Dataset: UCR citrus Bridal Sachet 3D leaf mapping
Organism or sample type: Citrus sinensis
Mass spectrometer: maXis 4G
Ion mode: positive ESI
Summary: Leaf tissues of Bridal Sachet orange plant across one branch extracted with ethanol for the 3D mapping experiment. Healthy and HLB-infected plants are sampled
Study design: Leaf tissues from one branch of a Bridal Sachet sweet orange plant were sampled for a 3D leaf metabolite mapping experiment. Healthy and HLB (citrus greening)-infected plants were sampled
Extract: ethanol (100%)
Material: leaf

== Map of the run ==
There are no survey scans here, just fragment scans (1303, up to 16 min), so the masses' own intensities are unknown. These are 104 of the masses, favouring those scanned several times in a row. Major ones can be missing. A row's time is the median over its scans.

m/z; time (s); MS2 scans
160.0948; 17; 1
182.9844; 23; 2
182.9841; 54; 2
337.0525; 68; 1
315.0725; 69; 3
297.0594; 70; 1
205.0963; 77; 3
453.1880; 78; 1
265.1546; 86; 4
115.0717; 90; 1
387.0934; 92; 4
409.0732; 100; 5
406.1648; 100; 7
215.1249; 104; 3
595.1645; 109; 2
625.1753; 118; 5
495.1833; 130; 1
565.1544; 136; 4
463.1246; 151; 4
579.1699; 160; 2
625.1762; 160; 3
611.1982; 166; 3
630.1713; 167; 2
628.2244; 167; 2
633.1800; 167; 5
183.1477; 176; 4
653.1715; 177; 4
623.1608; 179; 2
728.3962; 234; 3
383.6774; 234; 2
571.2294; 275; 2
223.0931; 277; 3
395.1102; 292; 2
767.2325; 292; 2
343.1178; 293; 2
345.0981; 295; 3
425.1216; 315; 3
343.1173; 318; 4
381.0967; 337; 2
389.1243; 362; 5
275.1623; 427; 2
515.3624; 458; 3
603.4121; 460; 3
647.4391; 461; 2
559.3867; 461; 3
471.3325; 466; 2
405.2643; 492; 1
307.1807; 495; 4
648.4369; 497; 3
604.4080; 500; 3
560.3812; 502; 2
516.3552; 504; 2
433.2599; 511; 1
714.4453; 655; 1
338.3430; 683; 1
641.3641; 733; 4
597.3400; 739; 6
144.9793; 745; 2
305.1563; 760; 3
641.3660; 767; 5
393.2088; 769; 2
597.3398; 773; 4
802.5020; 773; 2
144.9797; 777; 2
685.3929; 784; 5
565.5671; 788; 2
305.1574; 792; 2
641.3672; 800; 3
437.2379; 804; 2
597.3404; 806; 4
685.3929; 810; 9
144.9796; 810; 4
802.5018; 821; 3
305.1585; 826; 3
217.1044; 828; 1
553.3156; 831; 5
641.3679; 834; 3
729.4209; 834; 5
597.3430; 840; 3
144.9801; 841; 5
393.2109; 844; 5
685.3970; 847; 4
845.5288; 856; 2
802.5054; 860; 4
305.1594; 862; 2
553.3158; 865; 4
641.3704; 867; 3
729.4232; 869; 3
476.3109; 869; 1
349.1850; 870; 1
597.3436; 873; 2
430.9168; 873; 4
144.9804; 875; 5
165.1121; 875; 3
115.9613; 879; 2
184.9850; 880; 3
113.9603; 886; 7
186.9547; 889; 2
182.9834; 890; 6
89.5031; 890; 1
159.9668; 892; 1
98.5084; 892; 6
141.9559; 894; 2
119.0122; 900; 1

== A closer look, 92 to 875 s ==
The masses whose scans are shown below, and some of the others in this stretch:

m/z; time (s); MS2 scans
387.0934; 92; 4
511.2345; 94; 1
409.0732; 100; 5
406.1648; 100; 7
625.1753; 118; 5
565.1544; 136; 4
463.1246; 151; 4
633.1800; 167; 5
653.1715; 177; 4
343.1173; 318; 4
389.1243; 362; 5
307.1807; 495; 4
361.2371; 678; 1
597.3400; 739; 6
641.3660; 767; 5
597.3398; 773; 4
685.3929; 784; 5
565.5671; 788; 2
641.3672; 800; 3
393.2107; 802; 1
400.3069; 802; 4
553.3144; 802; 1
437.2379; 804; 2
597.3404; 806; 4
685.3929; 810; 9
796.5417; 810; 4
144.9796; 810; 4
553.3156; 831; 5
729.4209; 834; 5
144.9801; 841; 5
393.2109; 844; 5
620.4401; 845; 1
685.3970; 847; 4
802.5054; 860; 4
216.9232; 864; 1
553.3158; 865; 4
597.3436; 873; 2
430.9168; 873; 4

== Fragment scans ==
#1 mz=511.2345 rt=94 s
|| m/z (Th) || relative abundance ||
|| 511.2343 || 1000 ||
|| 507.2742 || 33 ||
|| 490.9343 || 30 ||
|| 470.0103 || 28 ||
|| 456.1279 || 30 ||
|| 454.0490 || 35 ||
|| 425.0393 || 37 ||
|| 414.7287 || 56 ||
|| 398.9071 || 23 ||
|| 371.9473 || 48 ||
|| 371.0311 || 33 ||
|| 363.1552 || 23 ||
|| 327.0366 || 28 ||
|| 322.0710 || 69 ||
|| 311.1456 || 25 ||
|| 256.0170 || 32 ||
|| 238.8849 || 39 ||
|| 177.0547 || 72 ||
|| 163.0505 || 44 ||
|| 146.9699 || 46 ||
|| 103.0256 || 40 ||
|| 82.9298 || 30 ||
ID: Ion formula C20H40NaO13+; adduct and structure open. Another ion of the same compound would help confirm this.

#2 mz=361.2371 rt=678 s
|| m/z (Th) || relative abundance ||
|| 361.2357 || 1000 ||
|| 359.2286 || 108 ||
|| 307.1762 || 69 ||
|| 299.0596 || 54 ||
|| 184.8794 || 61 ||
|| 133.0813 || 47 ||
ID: Ion formula probably C22H33O4+.

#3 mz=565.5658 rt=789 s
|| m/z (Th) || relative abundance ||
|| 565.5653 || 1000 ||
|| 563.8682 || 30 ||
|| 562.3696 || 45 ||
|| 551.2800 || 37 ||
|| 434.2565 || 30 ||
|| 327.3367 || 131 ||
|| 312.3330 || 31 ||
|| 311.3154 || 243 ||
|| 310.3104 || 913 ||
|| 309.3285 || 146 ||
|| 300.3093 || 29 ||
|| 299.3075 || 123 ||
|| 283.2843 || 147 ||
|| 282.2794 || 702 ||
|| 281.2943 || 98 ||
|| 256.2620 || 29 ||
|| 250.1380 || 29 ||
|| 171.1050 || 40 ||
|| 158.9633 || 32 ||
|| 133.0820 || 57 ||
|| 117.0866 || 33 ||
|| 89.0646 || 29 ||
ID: [M+H]+ of C36H72N2O2; probably N-[2-(hexadecanoylamino)ethyl]octadecanamide, CCCCCCCCCCCCCCCCCC(=O)NCCNC(=O)CCCCCCCCCCCCCCC or a near isomer. (p = 0.71).
Peak formulas, by exact mass: m/z 281.2943 C18H37N2+; m/z 282.2794 C18H36NO+; m/z 299.3075 C18H39N2O+; m/z 310.3104 C20H40NO+; m/z 327.3367 C20H43N2O+; m/z 565.5653 C36H73N2O2+ (precursor)

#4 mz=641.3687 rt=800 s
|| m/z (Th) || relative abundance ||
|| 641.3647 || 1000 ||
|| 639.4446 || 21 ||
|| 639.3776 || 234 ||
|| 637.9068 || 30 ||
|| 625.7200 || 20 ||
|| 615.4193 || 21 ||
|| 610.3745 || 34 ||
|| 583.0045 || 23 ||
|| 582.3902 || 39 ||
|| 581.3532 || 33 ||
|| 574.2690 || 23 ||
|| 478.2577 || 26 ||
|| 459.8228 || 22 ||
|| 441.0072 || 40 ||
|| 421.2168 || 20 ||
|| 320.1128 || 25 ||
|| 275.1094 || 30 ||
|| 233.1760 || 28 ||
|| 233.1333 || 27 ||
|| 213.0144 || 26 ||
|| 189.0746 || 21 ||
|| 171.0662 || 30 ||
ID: Ion formula C32H58KO10+; adduct and structure open. Another ion of the same compound would help confirm this.

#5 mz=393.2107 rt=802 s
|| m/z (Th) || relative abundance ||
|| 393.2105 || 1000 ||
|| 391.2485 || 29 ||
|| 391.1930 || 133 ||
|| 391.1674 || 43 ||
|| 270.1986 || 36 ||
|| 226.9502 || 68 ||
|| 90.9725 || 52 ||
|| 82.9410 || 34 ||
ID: Ion formula C16H34NaO9+; adduct and structure open. Another ion of the same compound would help confirm this.

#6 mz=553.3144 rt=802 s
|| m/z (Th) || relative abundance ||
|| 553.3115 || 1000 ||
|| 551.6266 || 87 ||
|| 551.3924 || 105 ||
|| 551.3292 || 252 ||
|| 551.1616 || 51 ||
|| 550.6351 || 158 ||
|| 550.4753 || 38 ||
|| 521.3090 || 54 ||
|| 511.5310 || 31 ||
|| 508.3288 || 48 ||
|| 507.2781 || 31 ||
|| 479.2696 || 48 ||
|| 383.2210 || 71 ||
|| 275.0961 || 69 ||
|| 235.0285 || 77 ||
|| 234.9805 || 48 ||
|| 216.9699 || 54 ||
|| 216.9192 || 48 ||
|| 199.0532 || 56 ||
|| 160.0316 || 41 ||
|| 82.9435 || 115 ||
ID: Ion formula probably C28H50KO8+. Another ion of the same compound would help confirm this.

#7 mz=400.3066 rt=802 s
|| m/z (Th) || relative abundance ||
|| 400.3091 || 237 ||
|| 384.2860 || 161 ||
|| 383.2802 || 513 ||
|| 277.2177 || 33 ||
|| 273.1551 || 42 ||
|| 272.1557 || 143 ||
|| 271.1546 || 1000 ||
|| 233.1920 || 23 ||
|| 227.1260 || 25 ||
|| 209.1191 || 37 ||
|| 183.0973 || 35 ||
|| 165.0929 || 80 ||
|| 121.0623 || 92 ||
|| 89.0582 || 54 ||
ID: Tentatively Triton X-45(n=4), CC(C)(C)CC(C)(C)c1ccc(OCCOCCOCCOCCO)cc1 (C22H38O5, [M+NH4]+). (p = 0.67). Likely class: Benzene and substituted derivatives.
Chance of each structure for C22H38O5 [M+NH4]+: Triton X-45(n=4), CC(C)(C)CC(C)(C)c1ccc(OCCOCCOCCOCCO)cc1 (0.67); CCCCCC(C)(C)c1ccc(OCCOCCOCCOCCO)cc1 (0.03); something else (0.30)
Peak formulas, by exact mass: m/z 271.1546 C14H23O5+; m/z 383.2802 C22H39O5+; m/z 400.3091 C22H42NO5+ (precursor)

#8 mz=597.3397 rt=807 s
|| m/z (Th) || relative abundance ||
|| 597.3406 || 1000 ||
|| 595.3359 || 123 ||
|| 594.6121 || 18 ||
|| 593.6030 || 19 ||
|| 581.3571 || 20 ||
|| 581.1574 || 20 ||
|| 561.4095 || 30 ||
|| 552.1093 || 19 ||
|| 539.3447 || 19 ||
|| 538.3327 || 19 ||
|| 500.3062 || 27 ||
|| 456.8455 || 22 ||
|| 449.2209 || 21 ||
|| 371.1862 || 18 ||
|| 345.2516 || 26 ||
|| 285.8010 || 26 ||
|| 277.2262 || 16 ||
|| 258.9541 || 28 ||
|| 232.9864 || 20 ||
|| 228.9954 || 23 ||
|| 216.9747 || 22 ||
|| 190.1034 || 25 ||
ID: Ion formula C30H54KO9+; adduct and structure open. Another ion of the same compound would help confirm this.

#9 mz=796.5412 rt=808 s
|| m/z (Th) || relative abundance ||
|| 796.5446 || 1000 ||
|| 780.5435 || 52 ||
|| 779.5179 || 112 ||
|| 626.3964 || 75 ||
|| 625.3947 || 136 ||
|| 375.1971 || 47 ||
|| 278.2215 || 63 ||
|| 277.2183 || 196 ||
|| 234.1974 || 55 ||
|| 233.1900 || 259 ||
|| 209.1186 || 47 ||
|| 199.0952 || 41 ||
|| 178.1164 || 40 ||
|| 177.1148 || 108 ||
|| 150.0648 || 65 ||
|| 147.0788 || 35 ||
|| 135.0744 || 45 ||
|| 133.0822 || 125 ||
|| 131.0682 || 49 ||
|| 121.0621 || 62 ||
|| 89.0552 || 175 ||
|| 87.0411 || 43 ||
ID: Ion formula probably C40H78NO14+.

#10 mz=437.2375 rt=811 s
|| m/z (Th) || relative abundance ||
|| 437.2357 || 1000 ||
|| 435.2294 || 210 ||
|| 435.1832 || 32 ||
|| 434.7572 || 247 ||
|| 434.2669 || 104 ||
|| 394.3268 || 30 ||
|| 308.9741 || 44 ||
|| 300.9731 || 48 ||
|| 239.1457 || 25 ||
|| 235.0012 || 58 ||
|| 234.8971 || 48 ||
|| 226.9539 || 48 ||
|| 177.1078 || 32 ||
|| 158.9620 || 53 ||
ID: Ion formula C18H38NaO10+; adduct and structure open. Another ion of the same compound would help confirm this.

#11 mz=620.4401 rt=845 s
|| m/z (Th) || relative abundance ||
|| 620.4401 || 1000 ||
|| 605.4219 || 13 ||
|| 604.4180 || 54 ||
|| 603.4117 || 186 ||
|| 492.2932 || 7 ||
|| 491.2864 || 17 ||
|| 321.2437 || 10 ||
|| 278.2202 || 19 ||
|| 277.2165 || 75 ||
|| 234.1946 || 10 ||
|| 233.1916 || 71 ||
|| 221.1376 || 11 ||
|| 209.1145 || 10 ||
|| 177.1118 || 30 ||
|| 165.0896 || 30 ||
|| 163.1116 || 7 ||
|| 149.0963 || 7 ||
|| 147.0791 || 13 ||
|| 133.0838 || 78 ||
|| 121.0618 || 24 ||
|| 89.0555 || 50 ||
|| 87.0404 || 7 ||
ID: Tentatively Igepal CA, CC(C)(C)CC(C)(C)c1ccc(OCCOCCOCCOCCOCCOCCOCCOCCOCCO)cc1 (C32H58O10, [M+NH4]+). (p = 0.60). Likely class: Benzene and substituted derivatives.
Chance of each structure for C32H58O10 [M+NH4]+: Igepal CA, CC(C)(C)CC(C)(C)c1ccc(OCCOCCOCCOCCOCCOCCOCCOCCOCCO)cc1 (0.60); CCCCCCCCc1ccc(OCCOCCOCCOCCOCCOCCOCCOCCOCCO)cc1 (0.13); something else (0.27)
Peak formulas, by exact mass: m/z 147.0791 C10H11O+; m/z 177.1118 C8H17O4+; m/z 209.1145 C12H17O3+; m/z 221.1376 C10H21O5+; m/z 277.2165 C18H29O2+; m/z 491.2864 C24H43O10+; m/z 603.4117 C32H59O10+; m/z 620.4401 C32H62NO10+ (precursor)

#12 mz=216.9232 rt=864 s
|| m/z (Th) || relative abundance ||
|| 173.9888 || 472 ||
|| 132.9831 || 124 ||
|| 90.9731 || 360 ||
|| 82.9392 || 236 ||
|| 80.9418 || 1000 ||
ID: Likely inorganic or metal-containing ion. A better scan would help confirm this. (p = 0.78)

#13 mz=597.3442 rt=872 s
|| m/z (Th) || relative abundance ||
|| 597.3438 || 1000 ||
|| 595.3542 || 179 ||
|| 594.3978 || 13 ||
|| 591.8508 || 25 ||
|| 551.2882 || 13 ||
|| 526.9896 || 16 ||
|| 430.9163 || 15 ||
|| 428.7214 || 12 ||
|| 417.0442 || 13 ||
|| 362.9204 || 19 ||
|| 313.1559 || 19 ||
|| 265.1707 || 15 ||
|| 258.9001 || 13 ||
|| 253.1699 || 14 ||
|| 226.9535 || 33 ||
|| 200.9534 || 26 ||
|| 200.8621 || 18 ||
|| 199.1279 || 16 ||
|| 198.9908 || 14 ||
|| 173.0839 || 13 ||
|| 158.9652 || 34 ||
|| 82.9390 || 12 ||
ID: Ion formula probably C30H54KO9+. Another ion of the same compound would help confirm this.

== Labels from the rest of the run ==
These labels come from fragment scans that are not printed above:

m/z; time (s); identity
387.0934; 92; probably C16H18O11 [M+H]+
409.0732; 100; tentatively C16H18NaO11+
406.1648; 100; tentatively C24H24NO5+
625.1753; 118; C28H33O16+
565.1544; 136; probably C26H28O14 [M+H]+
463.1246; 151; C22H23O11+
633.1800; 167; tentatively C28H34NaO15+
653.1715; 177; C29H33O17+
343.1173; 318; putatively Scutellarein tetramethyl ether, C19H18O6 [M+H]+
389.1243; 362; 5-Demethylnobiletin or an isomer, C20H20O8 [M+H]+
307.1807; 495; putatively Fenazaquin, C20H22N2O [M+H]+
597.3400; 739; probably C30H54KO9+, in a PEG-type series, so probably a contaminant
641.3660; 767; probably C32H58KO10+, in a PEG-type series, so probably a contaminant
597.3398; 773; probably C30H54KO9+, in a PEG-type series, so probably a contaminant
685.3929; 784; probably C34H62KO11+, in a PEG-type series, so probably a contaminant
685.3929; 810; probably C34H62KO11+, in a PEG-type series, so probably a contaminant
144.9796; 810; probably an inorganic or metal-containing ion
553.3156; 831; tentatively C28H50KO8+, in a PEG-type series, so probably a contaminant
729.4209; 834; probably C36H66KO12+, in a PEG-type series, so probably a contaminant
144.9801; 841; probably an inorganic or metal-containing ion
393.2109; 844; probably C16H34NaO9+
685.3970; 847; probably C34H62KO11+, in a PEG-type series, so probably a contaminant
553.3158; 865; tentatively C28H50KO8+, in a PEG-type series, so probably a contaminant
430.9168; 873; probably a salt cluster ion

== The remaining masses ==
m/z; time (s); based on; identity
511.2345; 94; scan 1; probably C20H40NaO13+
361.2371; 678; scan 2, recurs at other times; tentatively C22H33O4+ (perhaps background, or a peak's tail)
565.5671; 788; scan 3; likely N-[2-(hexadecanoylamino)ethyl]octadecanamide or an isomer, C36H72N2O2 [M+H]+, usually a lab contaminant
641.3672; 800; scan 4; probably C32H58KO10+, in a PEG-type series, so probably a contaminant
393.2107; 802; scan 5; probably C16H34NaO9+
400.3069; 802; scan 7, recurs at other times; tentatively Triton X-45(n=4), C22H38O5 [M+NH4]+, usually a lab contaminant (perhaps background, or a peak's tail)
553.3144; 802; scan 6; tentatively C28H50KO8+, in a PEG-type series, so probably a contaminant
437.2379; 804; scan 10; probably C18H38NaO10+
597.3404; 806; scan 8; probably C30H54KO9+, in a PEG-type series, so probably a contaminant
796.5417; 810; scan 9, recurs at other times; tentatively C40H78NO14+ (perhaps background, or a peak's tail)
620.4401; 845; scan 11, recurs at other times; tentatively Igepal CA, C32H58O10 [M+NH4]+, usually a lab contaminant (perhaps background, or a peak's tail)
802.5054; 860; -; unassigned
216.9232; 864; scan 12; probably an inorganic or metal-containing ion
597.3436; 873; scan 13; tentatively C30H54KO9+, in a PEG-type series, so probably a contaminant